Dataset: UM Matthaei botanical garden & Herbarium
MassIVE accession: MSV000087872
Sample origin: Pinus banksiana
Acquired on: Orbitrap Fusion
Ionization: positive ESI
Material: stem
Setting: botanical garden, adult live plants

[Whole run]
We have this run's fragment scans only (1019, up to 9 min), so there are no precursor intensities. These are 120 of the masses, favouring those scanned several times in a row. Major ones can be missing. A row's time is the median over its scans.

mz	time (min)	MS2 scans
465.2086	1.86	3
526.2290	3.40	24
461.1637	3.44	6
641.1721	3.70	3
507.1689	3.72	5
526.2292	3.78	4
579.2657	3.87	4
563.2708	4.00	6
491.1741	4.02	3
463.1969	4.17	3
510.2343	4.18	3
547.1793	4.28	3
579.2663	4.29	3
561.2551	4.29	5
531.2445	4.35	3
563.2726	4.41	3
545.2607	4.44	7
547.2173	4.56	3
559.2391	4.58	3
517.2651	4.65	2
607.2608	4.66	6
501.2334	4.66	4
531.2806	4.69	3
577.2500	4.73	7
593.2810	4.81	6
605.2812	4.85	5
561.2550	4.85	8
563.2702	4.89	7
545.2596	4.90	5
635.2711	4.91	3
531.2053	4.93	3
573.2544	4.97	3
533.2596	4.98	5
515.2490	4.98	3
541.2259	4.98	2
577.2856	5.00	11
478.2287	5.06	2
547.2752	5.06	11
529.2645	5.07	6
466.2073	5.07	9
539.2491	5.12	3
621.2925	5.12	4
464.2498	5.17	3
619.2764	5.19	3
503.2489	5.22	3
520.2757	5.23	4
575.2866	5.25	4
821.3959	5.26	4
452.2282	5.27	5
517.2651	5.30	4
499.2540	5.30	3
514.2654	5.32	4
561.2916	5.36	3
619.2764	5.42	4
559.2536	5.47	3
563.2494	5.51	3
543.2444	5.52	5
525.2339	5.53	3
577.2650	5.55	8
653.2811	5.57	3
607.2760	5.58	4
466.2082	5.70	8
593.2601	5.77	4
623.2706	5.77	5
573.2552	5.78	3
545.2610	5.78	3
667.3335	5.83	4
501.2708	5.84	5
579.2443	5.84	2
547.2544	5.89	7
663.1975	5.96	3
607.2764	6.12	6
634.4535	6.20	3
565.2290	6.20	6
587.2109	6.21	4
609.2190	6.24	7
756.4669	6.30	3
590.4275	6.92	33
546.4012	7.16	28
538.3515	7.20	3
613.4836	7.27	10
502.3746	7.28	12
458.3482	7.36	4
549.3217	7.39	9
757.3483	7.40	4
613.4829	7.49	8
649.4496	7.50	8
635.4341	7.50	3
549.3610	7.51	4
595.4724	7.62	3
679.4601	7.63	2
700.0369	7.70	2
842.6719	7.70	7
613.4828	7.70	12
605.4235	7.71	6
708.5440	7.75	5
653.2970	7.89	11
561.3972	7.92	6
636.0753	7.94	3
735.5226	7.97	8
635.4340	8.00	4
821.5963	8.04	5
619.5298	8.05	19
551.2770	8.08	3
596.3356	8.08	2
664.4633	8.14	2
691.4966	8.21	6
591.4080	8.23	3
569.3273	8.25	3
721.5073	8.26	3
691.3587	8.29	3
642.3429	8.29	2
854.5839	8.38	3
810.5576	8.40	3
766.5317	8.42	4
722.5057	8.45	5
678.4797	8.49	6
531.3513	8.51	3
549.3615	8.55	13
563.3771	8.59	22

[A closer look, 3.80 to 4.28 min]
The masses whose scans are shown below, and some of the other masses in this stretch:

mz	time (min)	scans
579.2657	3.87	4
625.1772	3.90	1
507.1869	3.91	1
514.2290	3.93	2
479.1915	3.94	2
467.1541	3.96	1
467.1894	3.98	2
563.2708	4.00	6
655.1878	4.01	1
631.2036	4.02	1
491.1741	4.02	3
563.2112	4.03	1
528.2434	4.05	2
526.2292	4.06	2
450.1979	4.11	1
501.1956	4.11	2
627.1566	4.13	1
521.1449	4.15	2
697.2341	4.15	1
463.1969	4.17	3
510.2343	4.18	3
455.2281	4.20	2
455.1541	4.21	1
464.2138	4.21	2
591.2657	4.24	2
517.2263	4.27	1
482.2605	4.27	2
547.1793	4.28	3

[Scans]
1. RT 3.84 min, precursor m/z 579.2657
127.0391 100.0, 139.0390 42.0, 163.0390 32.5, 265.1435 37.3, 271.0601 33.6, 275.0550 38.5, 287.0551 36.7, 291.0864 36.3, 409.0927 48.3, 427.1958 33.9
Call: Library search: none. No formula scored well. Small ions: 127.0391 C6H7O3+.

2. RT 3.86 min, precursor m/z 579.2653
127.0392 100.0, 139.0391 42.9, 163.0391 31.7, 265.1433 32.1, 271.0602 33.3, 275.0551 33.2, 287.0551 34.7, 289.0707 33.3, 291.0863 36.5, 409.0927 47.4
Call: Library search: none. No formula scored well. Small ions: 139.0391 C7H7O3+, 127.0392 C6H7O3+.

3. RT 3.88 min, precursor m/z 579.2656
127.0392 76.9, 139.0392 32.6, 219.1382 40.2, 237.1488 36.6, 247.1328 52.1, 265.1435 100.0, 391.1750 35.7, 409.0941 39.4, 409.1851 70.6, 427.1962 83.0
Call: Tentative composition C27H39N4O10+. The call may need more than this one scan. Estimated probability 0.54.
Peak assignments: m/z 127.0392 C6H7O3+; m/z 139.0392 C7H7O3+; m/z 219.1382 C14H19O2+; m/z 237.1488 C14H21O3+; m/z 247.1328 C15H19O3+; m/z 265.1435 C15H21O4+; m/z 391.1750 C21H27O7+; m/z 409.1851 C21H29O8+

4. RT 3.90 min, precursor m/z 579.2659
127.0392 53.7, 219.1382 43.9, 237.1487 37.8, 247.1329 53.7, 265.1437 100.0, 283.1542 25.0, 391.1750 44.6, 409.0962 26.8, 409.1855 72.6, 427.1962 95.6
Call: Tentative composition C27H39N4O10+. The call may need more than this one scan. Estimated probability 0.59.
Peak assignments: m/z 127.0392 C6H7O3+; m/z 219.1382 C14H19O2+; m/z 237.1487 C14H21O3+; m/z 247.1329 C15H19O3+; m/z 391.1750 C21H27O7+; m/z 409.1855 C21H29O8+

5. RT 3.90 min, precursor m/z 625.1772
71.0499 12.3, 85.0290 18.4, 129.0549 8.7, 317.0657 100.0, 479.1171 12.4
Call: Ion formula C28H33O16+; adduct and structure open. Estimated probability 1.00.
Peak assignments: m/z 71.0499 C4H7O+; m/z 85.0290 C4H5O2+; m/z 129.0549 C6H9O3+; m/z 317.0657 C16H13O7+; m/z 479.1171 C22H23O12+

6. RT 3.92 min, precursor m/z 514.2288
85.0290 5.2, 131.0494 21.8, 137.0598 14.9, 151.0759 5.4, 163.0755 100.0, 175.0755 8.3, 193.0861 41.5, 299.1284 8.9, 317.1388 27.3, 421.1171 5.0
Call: Ion C24H36NO11+, likely [M+NH4]+ of C24H32O11; structure open. Estimated probability 0.99.
Peak assignments: m/z 85.0290 C4H5O2+; m/z 131.0494 C9H7O+; m/z 137.0598 C8H9O2+; m/z 151.0759 C9H11O2+; m/z 163.0755 C10H11O2+; m/z 175.0755 C11H11O2+; m/z 193.0861 C11H13O3+; m/z 317.1388 C18H21O5+

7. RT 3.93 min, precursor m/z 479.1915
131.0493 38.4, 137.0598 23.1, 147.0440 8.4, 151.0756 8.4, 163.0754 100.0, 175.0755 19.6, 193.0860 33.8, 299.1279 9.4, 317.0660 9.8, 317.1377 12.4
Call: Elutes with scan 6, and together they fit one molecule, C24H32O11, as [M+NH4]+ there and [M+H-H2O]+ here. So this ion is probably C24H31O10+.
Peak assignments: m/z 131.0493 C9H7O+; m/z 137.0598 C8H9O2+; m/z 147.0440 C9H7O2+; m/z 151.0756 C9H11O2+; m/z 163.0754 C10H11O2+; m/z 175.0755 C11H11O2+; m/z 193.0860 C11H13O3+; m/z 299.1279 C18H19O4+; m/z 317.0660 C16H13O7+; m/z 317.1377 C18H21O5+

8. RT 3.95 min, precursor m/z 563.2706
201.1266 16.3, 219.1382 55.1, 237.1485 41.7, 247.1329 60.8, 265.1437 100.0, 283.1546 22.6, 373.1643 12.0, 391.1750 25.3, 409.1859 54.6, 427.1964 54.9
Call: Ion C26H43O13+, likely [M+H]+ of C26H42O13; structure open. Estimated probability 0.85.
Peak assignments: m/z 201.1266 C14H17O+; m/z 219.1382 C14H19O2+; m/z 237.1485 C14H21O3+; m/z 247.1329 C15H19O3+; m/z 265.1437 C15H21O4+; m/z 283.1546 C15H23O5+; m/z 427.1964 C21H31O9+

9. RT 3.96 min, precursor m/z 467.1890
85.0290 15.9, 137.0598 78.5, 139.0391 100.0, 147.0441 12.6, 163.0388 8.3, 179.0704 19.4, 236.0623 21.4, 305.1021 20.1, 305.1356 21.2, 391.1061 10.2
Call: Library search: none. No formula scored well. Losses from the precursor: C6H10O5 to 305.1356. Small ions: 139.0391 C7H7O3+, 85.0290 C4H5O2+.

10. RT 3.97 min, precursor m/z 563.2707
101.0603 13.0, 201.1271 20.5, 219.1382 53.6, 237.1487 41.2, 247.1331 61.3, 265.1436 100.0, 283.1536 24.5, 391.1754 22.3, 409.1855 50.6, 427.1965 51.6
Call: Ion C26H43O13+, likely [M+H]+ of C26H42O13; structure open. Estimated probability 0.85.
Peak assignments: m/z 101.0603 C5H9O2+; m/z 201.1271 C14H17O+; m/z 219.1382 C14H19O2+; m/z 237.1487 C14H21O3+; m/z 247.1331 C15H19O3+; m/z 265.1436 C15H21O4+; m/z 283.1536 C15H23O5+; m/z 427.1965 C21H31O9+

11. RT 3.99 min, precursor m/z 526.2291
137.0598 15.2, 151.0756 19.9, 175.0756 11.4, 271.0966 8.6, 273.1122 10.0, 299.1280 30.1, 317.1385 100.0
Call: Tentatively 4,7'-Epoxy-3'-methoxy-4',5,9,9'-lignanetetrol 9'-glucoside, COc1cc(C2Oc3c(O)cc(CCCO)cc3C2COC2OC(CO)C(O)C(O)C2O)ccc1O or a related isomer (C25H32O11, [M+NH4]+). Estimated probability 0.52. Class: 2-arylbenzofuran flavonoids.
Peak assignments: m/z 137.0598 C8H9O2+; m/z 151.0756 C9H11O2+; m/z 175.0756 C11H11O2+; m/z 271.0966 C16H15O4+; m/z 273.1122 C16H17O4+; m/z 299.1280 C18H19O4+; m/z 317.1385 C18H21O5+
Candidates for C25H32O11 [M+NH4]+, with the chance of each: 4,7'-Epoxy-3'-methoxy-4',5,9,9'-lignanetetrol 9'-glucoside, COc1cc(C2Oc3c(O)cc(CCCO)cc3C2COC2OC(CO)C(O)C(O)C2O)ccc1O: 28%; Massonianoside D, COc1cc(C2Oc3c(O)cc(CCCO)cc3C2CO)ccc1OC1OC(CO)C(O)C(O)C1O: 4%; other: 68%

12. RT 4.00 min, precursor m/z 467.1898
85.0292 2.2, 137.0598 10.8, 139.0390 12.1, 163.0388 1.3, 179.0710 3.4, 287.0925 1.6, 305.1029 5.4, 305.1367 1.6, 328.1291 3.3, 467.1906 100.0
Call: Ion C21H32NaO10+, likely [M+Na]+ of C21H32O10; structure open. Estimated probability 0.91.
Peak assignments: m/z 85.0292 C4H5O2+; m/z 137.0598 C8H9O2+; m/z 139.0390 C7H7O3+; m/z 163.0388 C9H7O3+; m/z 179.0710 C10H11O3+; m/z 305.1367 C15H22NaO5+; m/z 467.1906 C21H32NaO10+ precursor

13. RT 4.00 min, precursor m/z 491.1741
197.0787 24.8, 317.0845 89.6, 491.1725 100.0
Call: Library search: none. Ranked ion formulas (unconfirmed): C19H32NaO13+, score 0.75. If right, neutral C19H32O13, [M+Na]+. If C19H32NaO13+: fragments: 317.0845 C11H18NaO9+, 197.0787 C8H14NaO4+.

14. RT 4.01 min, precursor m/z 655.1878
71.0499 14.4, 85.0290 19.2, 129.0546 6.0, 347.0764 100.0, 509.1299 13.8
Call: Ion formula C29H35O17+; adduct and structure open. Estimated probability 1.00.
Peak assignments: m/z 71.0499 C4H7O+; m/z 85.0290 C4H5O2+; m/z 129.0546 C6H9O3+; m/z 347.0764 C17H15O8+; m/z 509.1299 C23H25O13+

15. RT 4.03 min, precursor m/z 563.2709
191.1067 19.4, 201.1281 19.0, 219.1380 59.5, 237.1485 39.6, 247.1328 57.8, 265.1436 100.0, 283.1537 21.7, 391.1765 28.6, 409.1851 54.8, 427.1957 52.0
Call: Ion C26H43O13+, likely [M+H]+ of C26H42O13; structure open. Estimated probability 0.85.
Peak assignments: m/z 191.1067 C12H15O2+; m/z 201.1281 C14H17O+; m/z 219.1380 C14H19O2+; m/z 237.1485 C14H21O3+; m/z 247.1328 C15H19O3+; m/z 265.1436 C15H21O4+; m/z 283.1537 C15H23O5+; m/z 427.1957 C21H31O9+

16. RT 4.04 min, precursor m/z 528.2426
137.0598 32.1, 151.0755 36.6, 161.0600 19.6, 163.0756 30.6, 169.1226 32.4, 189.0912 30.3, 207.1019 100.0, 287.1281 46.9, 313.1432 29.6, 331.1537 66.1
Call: Ion C25H38NO11+, likely [M+NH4]+ of C25H34O11; structure open. Estimated probability 0.99.
Peak assignments: m/z 137.0598 C8H9O2+; m/z 151.0755 C9H11O2+; m/z 161.0600 C10H9O2+; m/z 163.0756 C10H11O2+; m/z 169.1226 C10H17O2+; m/z 189.0912 C12H13O2+; m/z 207.1019 C12H15O3+; m/z 287.1281 C17H19O4+; m/z 331.1537 C19H23O5+

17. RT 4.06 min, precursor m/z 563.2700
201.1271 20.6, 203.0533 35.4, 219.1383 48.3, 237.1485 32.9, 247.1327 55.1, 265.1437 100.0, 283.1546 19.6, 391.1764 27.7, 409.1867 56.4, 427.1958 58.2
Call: Ion C26H43O13+, likely [M+H]+ of C26H42O13; structure open. Estimated probability 0.83.
Peak assignments: m/z 201.1271 C14H17O+; m/z 219.1383 C14H19O2+; m/z 237.1485 C14H21O3+; m/z 247.1327 C15H19O3+; m/z 265.1437 C15H21O4+; m/z 283.1546 C15H23O5+; m/z 427.1958 C21H31O9+

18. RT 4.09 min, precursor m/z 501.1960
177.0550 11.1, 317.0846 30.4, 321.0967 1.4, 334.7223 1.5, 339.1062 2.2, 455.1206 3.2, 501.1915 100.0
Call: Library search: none. Ranked ion formulas (unconfirmed): C22H30N4NaO8+, score 0.10.

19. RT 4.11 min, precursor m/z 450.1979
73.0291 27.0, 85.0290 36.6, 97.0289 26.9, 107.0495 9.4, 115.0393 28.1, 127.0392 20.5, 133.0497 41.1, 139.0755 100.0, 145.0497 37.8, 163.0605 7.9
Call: Level 3: related to the [M+NH4]+ ion of Gaultherin, COC(=O)c1ccccc1OC1OC(COC2OCC(O)C(O)C2O)C(O)C(O)C1O, with +H2 -O (-13.9793 Da). Ion C19H32NO11+, neutral C19H28O11. Likely change: a carbonyl reduced to CH2. The formula is firmer than the structure.
Peak assignments: m/z 73.0291 C3H5O2+; m/z 85.0290 C4H5O2+; m/z 97.0289 C5H5O2+; m/z 107.0495 C7H7O+; m/z 115.0393 C5H7O3+; m/z 127.0392 C6H7O3+; m/z 133.0497 C5H9O4+; m/z 139.0755 C8H11O2+; m/z 145.0497 C6H9O4+; m/z 163.0605 C6H11O5+

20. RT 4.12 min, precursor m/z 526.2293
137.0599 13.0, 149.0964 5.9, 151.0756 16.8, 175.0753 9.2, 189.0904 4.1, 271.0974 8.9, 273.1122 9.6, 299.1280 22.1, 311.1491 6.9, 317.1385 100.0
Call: Tentatively 4,7'-Epoxy-3'-methoxy-4',5,9,9'-lignanetetrol 9'-glucoside, COc1cc(C2Oc3c(O)cc(CCCO)cc3C2COC2OC(CO)C(O)C(O)C2O)ccc1O or a related isomer (C25H32O11, [M+NH4]+). Estimated probability 0.52.
Peak assignments: m/z 137.0599 C8H9O2+; m/z 149.0964 C10H13O+; m/z 151.0756 C9H11O2+; m/z 175.0753 C11H11O2+; m/z 189.0904 C12H13O2+; m/z 271.0974 C16H15O4+; m/z 273.1122 C16H17O4+; m/z 299.1280 C18H19O4+; m/z 311.1491 C16H23O6+; m/z 317.1385 C18H21O5+
Candidates for C25H32O11 [M+NH4]+, with the chance of each: 4,7'-Epoxy-3'-methoxy-4',5,9,9'-lignanetetrol 9'-glucoside, COc1cc(C2Oc3c(O)cc(CCCO)cc3C2COC2OC(CO)C(O)C(O)C2O)ccc1O: 28%; Massonianoside D, COc1cc(C2Oc3c(O)cc(CCCO)cc3C2CO)ccc1OC1OC(CO)C(O)C(O)C1O: 4%; other: 68%

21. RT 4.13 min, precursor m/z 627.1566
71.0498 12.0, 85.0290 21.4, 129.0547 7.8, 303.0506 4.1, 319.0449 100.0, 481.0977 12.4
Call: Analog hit: kaempferol-3-O-rutinoside | CC1OC(OCC2OC(Oc3c(-c4ccc(O)cc4)oc4cc(O)cc(O)c4c3=O)C(O)C(O)C2O)C(O)C(O)C1O | [M+H]+ | delta +31.9898 | +O2. That gives C27H30O17 ([M+H]+). Most simply two more oxygens, position undetermined.
Peak assignments: m/z 71.0498 C4H7O+; m/z 85.0290 C4H5O2+; m/z 129.0547 C6H9O3+; m/z 319.0449 C15H11O8+; m/z 481.0977 C21H21O13+

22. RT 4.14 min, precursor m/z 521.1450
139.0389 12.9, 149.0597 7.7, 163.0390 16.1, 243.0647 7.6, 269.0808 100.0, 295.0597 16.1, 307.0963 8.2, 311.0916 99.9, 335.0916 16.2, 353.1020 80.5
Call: Ion C28H25O10+, likely [M+H]+ of C28H24O10; structure open. Estimated probability 0.85.
Peak assignments: m/z 139.0389 C7H7O3+; m/z 149.0597 C9H9O2+; m/z 163.0390 C9H7O3+; m/z 243.0647 C14H11O4+; m/z 269.0808 C16H13O4+; m/z 295.0597 C17H11O5+; m/z 307.0963 C19H15O4+; m/z 311.0916 C18H15O5+; m/z 335.0916 C20H15O5+; m/z 353.1020 C20H17O6+

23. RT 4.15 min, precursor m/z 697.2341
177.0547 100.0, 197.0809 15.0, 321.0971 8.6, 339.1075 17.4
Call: Ion formula C32H41O17+; adduct and structure open. Estimated probability 0.97.
Peak assignments: m/z 177.0547 C10H9O3+; m/z 197.0809 C10H13O4+; m/z 321.0971 C16H17O7+; m/z 339.1075 C16H19O8+

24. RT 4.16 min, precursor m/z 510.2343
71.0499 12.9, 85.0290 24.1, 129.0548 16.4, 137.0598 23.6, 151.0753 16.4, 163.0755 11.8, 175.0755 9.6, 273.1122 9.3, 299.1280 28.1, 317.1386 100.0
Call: [M+NH4]+ of C25H32O10. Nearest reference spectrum Massonianoside B, COc1cc(C2Oc3c(O)cc(CCCO)cc3C2CO)ccc1OC1OC(C)C(O)C(O)C1O; the fit is partial, so an isomer is as likely.
Peak assignments: m/z 71.0499 C4H7O+; m/z 85.0290 C4H5O2+; m/z 129.0548 C6H9O3+; m/z 137.0598 C8H9O2+; m/z 151.0753 C9H11O2+; m/z 163.0755 C10H11O2+; m/z 175.0755 C11H11O2+; m/z 273.1122 C16H17O4+; m/z 299.1280 C18H19O4+; m/z 317.1386 C18H21O5+

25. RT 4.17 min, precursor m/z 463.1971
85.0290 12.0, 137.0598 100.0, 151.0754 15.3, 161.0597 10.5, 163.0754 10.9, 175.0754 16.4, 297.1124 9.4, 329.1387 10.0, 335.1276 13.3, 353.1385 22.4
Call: Tentative composition C24H31O9+. Estimated probability 0.81.
Peak assignments: m/z 85.0290 C4H5O2+; m/z 137.0598 C8H9O2+; m/z 151.0754 C9H11O2+; m/z 161.0597 C10H9O2+; m/z 163.0754 C10H11O2+; m/z 175.0754 C11H11O2+; m/z 297.1124 C18H17O4+; m/z 329.1387 C19H21O5+; m/z 335.1276 C21H19O4+; m/z 353.1385 C21H21O5+

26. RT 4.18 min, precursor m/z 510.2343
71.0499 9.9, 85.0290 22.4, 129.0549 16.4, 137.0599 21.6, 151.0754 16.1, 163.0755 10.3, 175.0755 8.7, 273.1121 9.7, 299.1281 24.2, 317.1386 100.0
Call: C25H32O10, [M+NH4]+: Massonianoside B or an isomer (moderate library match). COc1cc(C2Oc3c(O)cc(CCCO)cc3C2CO)ccc1OC1OC(C)C(O)C(O)C1O.
Peak assignments: m/z 71.0499 C4H7O+; m/z 85.0290 C4H5O2+; m/z 129.0549 C6H9O3+; m/z 137.0599 C8H9O2+; m/z 151.0754 C9H11O2+; m/z 163.0755 C10H11O2+; m/z 175.0755 C11H11O2+; m/z 273.1121 C16H17O4+; m/z 299.1281 C18H19O4+; m/z 317.1386 C18H21O5+

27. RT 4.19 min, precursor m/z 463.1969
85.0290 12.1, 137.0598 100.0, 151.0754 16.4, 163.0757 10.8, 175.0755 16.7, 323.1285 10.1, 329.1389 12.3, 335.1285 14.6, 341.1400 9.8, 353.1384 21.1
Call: Tentative composition C24H31O9+. Estimated probability 0.81.
Peak assignments: m/z 85.0290 C4H5O2+; m/z 137.0598 C8H9O2+; m/z 151.0754 C9H11O2+; m/z 163.0757 C10H11O2+; m/z 175.0755 C11H11O2+; m/z 329.1389 C19H21O5+; m/z 335.1285 C21H19O4+; m/z 341.1400 C20H21O5+; m/z 353.1384 C21H21O5+

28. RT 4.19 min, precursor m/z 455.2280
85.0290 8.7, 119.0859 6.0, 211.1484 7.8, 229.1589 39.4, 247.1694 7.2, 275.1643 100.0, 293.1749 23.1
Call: Ion C23H35O9+, likely [M+H]+ of C23H34O9; structure open. Estimated probability 0.93.
Peak assignments: m/z 85.0290 C4H5O2+; m/z 119.0859 C9H11+; m/z 211.1484 C16H19+; m/z 229.1589 C16H21O+; m/z 247.1694 C16H23O2+; m/z 275.1643 C17H23O3+; m/z 293.1749 C17H25O4+

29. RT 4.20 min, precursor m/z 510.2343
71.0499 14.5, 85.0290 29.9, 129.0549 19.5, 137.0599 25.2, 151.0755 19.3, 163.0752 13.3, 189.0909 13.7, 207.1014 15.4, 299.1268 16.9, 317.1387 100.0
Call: Likely Massonianoside B, COc1cc(C2Oc3c(O)cc(CCCO)cc3C2CO)ccc1OC1OC(C)C(O)C(O)C1O or a close isomer (C25H32O10, [M+NH4]+). Estimated probability 0.89.
Peak assignments: m/z 71.0499 C4H7O+; m/z 85.0290 C4H5O2+; m/z 129.0549 C6H9O3+; m/z 137.0599 C8H9O2+; m/z 151.0755 C9H11O2+; m/z 163.0752 C10H11O2+; m/z 189.0909 C12H13O2+; m/z 207.1014 C12H15O3+; m/z 299.1268 C18H19O4+; m/z 317.1387 C18H21O5+
Candidates for C25H32O10 [M+NH4]+, with the chance of each: Massonianoside B, COc1cc(C2Oc3c(O)cc(CCCO)cc3C2CO)ccc1OC1OC(C)C(O)C(O)C1O: 42%; COc1cc(C2Oc3c(O)cc(CCCO)cc3C2COC2OC(C)C(O)C(O)C2O)ccc1O: 6%; other: 52%

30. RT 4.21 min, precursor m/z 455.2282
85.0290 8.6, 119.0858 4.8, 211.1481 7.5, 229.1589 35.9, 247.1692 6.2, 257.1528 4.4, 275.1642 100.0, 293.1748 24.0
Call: Ion C23H35O9+, likely [M+H]+ of C23H34O9; structure open. Estimated probability 0.93.
Peak assignments: m/z 85.0290 C4H5O2+; m/z 119.0858 C9H11+; m/z 211.1481 C16H19+; m/z 229.1589 C16H21O+; m/z 247.1692 C16H23O2+; m/z 257.1528 C17H21O2+; m/z 275.1642 C17H23O3+; m/z 293.1748 C17H25O4+

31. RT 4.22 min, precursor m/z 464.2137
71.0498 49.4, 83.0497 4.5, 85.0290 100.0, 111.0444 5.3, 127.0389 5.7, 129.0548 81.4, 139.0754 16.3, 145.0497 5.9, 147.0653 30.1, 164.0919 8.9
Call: Ion C20H34NO11+, likely [M+NH4]+ of C20H30O11; structure open. Estimated probability 0.98.
Peak assignments: m/z 71.0498 C4H7O+; m/z 83.0497 C5H7O+; m/z 85.0290 C4H5O2+; m/z 111.0444 C6H7O2+; m/z 127.0389 C6H7O3+; m/z 129.0548 C6H9O3+; m/z 139.0754 C8H11O2+; m/z 145.0497 C6H9O4+; m/z 147.0653 C6H11O4+; m/z 164.0919 C6H14NO4+
Candidates for C20H30O11 [M+NH4]+, with the chance of each: crosatoside B, CC1OC(OC2C(OCCc3ccc(O)cc3)OC(CO)C(O)C2O)C(O)C(O)C1O: 8%; CC1OC(OCC2OC(Oc3ccc(CCO)cc3)C(O)C(O)C2O)C(O)C(O)C1O: 7%; CC1OC(OCC2OC(OCCc3ccc(O)cc3)C(O)C(O)C2O)C(O)C(O)C1O: 5%; other: 80%

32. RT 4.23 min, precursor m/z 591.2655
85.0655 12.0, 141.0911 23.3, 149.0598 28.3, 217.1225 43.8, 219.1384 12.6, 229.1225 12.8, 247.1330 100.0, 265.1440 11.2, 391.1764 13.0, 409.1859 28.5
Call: Ion C27H43O14+, likely [M+H]+ of C27H42O14; structure open. Estimated probability 0.85.
Peak assignments: m/z 85.0655 C5H9O+; m/z 141.0911 C8H13O2+; m/z 149.0598 C9H9O2+; m/z 217.1225 C14H17O2+; m/z 219.1384 C14H19O2+; m/z 229.1225 C15H17O2+; m/z 247.1330 C15H19O3+; m/z 265.1440 C15H21O4+; m/z 409.1859 C21H29O8+

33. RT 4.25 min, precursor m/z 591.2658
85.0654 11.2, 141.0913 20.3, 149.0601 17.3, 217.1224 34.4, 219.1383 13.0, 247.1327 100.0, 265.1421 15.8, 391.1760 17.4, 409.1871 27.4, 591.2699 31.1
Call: Ion C27H43O14+, likely [M+H]+ of C27H42O14; structure open. Estimated probability 0.86.
Peak assignments: m/z 85.0654 C5H9O+; m/z 141.0913 C8H13O2+; m/z 149.0601 C9H9O2+; m/z 217.1224 C14H17O2+; m/z 219.1383 C14H19O2+; m/z 247.1327 C15H19O3+; m/z 409.1871 C21H29O8+; m/z 591.2699 C27H43O14+ precursor

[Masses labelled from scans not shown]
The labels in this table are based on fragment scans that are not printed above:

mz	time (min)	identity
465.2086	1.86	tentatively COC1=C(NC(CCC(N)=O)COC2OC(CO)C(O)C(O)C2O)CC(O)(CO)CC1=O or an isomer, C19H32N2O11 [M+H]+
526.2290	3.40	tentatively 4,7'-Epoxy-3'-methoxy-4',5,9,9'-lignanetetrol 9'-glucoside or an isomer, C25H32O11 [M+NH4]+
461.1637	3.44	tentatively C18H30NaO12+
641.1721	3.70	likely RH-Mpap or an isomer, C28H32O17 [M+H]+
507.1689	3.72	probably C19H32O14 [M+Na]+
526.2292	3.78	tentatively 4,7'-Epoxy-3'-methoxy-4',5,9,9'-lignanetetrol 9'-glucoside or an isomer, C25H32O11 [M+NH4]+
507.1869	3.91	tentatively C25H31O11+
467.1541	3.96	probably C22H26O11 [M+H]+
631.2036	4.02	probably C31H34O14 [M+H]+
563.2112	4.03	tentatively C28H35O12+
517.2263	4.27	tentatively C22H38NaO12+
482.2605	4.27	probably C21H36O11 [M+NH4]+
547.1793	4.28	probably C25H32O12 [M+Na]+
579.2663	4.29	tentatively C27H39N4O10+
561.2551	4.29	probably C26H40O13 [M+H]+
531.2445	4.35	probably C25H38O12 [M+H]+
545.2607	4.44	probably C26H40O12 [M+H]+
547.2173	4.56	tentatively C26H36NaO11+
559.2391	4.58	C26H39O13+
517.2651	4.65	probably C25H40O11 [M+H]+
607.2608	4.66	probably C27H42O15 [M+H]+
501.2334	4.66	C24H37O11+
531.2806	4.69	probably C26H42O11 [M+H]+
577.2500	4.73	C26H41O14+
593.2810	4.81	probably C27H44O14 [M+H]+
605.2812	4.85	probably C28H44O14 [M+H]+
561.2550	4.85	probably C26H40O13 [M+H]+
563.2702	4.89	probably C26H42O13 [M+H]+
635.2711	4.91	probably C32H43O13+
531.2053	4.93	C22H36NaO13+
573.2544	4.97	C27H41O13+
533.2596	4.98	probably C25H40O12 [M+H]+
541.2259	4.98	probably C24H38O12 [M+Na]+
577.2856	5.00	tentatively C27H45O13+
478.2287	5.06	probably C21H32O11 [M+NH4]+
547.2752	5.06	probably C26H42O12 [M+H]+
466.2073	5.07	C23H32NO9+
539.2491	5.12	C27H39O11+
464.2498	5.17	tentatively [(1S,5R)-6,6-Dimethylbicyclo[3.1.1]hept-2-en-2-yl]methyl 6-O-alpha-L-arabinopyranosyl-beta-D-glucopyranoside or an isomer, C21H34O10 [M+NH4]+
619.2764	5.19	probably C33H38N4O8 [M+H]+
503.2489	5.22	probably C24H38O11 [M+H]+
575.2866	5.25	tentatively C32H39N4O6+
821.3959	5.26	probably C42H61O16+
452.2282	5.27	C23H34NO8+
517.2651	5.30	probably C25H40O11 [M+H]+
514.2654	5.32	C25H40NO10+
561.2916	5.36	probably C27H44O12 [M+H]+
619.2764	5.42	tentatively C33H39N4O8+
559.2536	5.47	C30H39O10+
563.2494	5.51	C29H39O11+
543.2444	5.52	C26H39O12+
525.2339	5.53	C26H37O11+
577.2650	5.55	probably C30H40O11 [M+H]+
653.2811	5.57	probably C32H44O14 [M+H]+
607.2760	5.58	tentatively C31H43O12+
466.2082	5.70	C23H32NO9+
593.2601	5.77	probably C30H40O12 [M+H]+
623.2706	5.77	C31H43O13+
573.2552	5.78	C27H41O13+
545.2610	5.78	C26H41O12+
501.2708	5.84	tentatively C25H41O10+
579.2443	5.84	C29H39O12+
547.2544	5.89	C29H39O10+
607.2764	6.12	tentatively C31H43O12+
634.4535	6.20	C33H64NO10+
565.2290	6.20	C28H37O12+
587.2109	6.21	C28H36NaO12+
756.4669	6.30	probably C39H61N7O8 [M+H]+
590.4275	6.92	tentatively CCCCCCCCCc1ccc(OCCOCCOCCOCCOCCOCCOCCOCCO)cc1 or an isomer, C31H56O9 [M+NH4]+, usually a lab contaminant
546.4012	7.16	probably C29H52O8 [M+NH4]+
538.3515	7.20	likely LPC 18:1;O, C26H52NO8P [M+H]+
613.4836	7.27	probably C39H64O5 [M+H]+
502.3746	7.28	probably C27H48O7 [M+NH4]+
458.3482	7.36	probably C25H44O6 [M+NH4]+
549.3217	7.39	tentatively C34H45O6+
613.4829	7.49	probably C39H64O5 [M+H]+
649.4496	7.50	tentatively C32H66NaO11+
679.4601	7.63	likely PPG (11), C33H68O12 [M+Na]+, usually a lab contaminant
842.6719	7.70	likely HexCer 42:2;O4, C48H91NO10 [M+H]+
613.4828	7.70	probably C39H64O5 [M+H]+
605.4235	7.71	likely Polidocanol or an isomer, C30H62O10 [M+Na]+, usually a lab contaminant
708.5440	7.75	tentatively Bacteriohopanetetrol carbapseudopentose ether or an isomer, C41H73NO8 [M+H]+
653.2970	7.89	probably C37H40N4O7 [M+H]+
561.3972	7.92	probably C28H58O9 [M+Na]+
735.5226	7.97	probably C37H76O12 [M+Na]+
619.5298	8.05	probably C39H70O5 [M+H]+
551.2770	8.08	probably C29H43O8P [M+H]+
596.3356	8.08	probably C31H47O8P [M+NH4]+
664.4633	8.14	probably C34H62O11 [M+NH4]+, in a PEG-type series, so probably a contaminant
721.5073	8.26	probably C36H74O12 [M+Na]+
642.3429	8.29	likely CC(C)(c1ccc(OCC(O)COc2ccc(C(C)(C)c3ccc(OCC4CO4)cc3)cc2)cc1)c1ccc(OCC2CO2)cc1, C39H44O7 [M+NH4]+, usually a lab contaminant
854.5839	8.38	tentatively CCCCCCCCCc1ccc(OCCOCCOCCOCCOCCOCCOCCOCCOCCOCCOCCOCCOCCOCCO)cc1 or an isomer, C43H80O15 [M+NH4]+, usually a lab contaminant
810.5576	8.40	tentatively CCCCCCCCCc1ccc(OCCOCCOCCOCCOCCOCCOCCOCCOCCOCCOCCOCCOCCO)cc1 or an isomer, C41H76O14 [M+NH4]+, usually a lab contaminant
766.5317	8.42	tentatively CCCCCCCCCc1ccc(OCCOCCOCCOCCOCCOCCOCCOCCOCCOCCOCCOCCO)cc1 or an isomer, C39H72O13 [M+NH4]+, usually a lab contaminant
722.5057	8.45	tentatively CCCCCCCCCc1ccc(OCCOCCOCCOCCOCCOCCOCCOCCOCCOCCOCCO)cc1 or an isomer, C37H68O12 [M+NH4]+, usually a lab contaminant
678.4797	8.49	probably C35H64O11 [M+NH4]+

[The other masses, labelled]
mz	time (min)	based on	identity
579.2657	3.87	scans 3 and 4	tentatively C27H39N4O10+
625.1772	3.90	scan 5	C28H33O16+
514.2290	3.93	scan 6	probably C24H32O11 [M+NH4]+
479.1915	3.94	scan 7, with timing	probably [M+H-H2O]+ of the molecule that gives 514.2290 (C24H32O11)
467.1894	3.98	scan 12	probably C21H32O10 [M+Na]+
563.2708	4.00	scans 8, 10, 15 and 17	probably C26H42O13 [M+H]+
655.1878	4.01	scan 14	C29H35O17+
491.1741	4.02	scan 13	no label
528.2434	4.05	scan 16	probably C25H34O11 [M+NH4]+
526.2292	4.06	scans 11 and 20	tentatively 4,7'-Epoxy-3'-methoxy-4',5,9,9'-lignanetetrol 9'-glucoside or an isomer, C25H32O11 [M+NH4]+
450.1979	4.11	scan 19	probably C19H28O11 [M+NH4]+
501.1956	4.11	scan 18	no label
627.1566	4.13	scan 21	probably C27H30O17 [M+H]+
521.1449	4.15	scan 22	probably C28H24O10 [M+H]+
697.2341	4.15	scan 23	C32H41O17+
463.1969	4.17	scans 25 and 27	tentatively C24H31O9+
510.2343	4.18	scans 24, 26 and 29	likely Massonianoside B or an isomer, C25H32O10 [M+NH4]+
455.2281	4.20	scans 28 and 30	probably C23H34O9 [M+H]+
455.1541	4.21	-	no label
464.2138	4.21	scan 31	probably C20H30O11 [M+NH4]+
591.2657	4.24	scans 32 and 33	probably C27H42O14 [M+H]+
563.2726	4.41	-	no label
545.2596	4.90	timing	probably [M+H-H2O]+ of the molecule that gives 563.2702 (C26H42O13)
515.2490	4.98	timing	probably [M+H-H2O]+ of the molecule that gives 533.2596 (C25H40O12)
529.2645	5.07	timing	probably [M+H-H2O]+ of the molecule that gives 547.2752 (C26H42O12)
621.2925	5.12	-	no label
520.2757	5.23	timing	probably [M+NH4]+ of the molecule that gives 503.2489 (C24H38O11)
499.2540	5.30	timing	probably [M+H-H2O]+ of the molecule that gives 517.2651 (C25H40O11)
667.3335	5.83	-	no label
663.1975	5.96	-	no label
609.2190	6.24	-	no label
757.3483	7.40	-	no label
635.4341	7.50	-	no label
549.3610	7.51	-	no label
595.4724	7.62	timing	probably [M+H-H2O]+ of the molecule that gives 613.4828 (C39H64O5)
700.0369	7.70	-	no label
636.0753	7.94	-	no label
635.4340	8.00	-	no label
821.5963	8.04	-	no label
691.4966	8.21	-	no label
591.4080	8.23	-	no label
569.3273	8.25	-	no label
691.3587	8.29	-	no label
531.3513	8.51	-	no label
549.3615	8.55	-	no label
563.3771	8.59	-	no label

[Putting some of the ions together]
- At 3.93 min, 2 masses probably come from one molecule, C24H32O11: 514.2290 [M+NH4]+ and 479.1915 [M+H-H2O]+.
- At 4.89 min, 2 masses probably come from one molecule, C26H42O13: 563.2702 [M+H]+ and 545.2596 [M+H-H2O]+.
- At 4.98 min, 2 masses probably come from one molecule, C25H40O12: 533.2596 [M+H]+ and 515.2490 [M+H-H2O]+.
- At 5.06 min, 2 masses probably come from one molecule, C26H42O12: 547.2752 [M+H]+ and 529.2645 [M+H-H2O]+.
- At 5.22 min, 2 masses probably come from one molecule, C24H38O11: 503.2489 [M+H]+ and 520.2757 [M+NH4]+.
- At 5.30 min, 2 masses probably come from one molecule, C25H40O11: 517.2651 [M+H]+ and 499.2540 [M+H-H2O]+.
- At 7.70 min, 2 masses probably come from one molecule, C39H64O5: 613.4828 [M+H]+ and 595.4724 [M+H-H2O]+.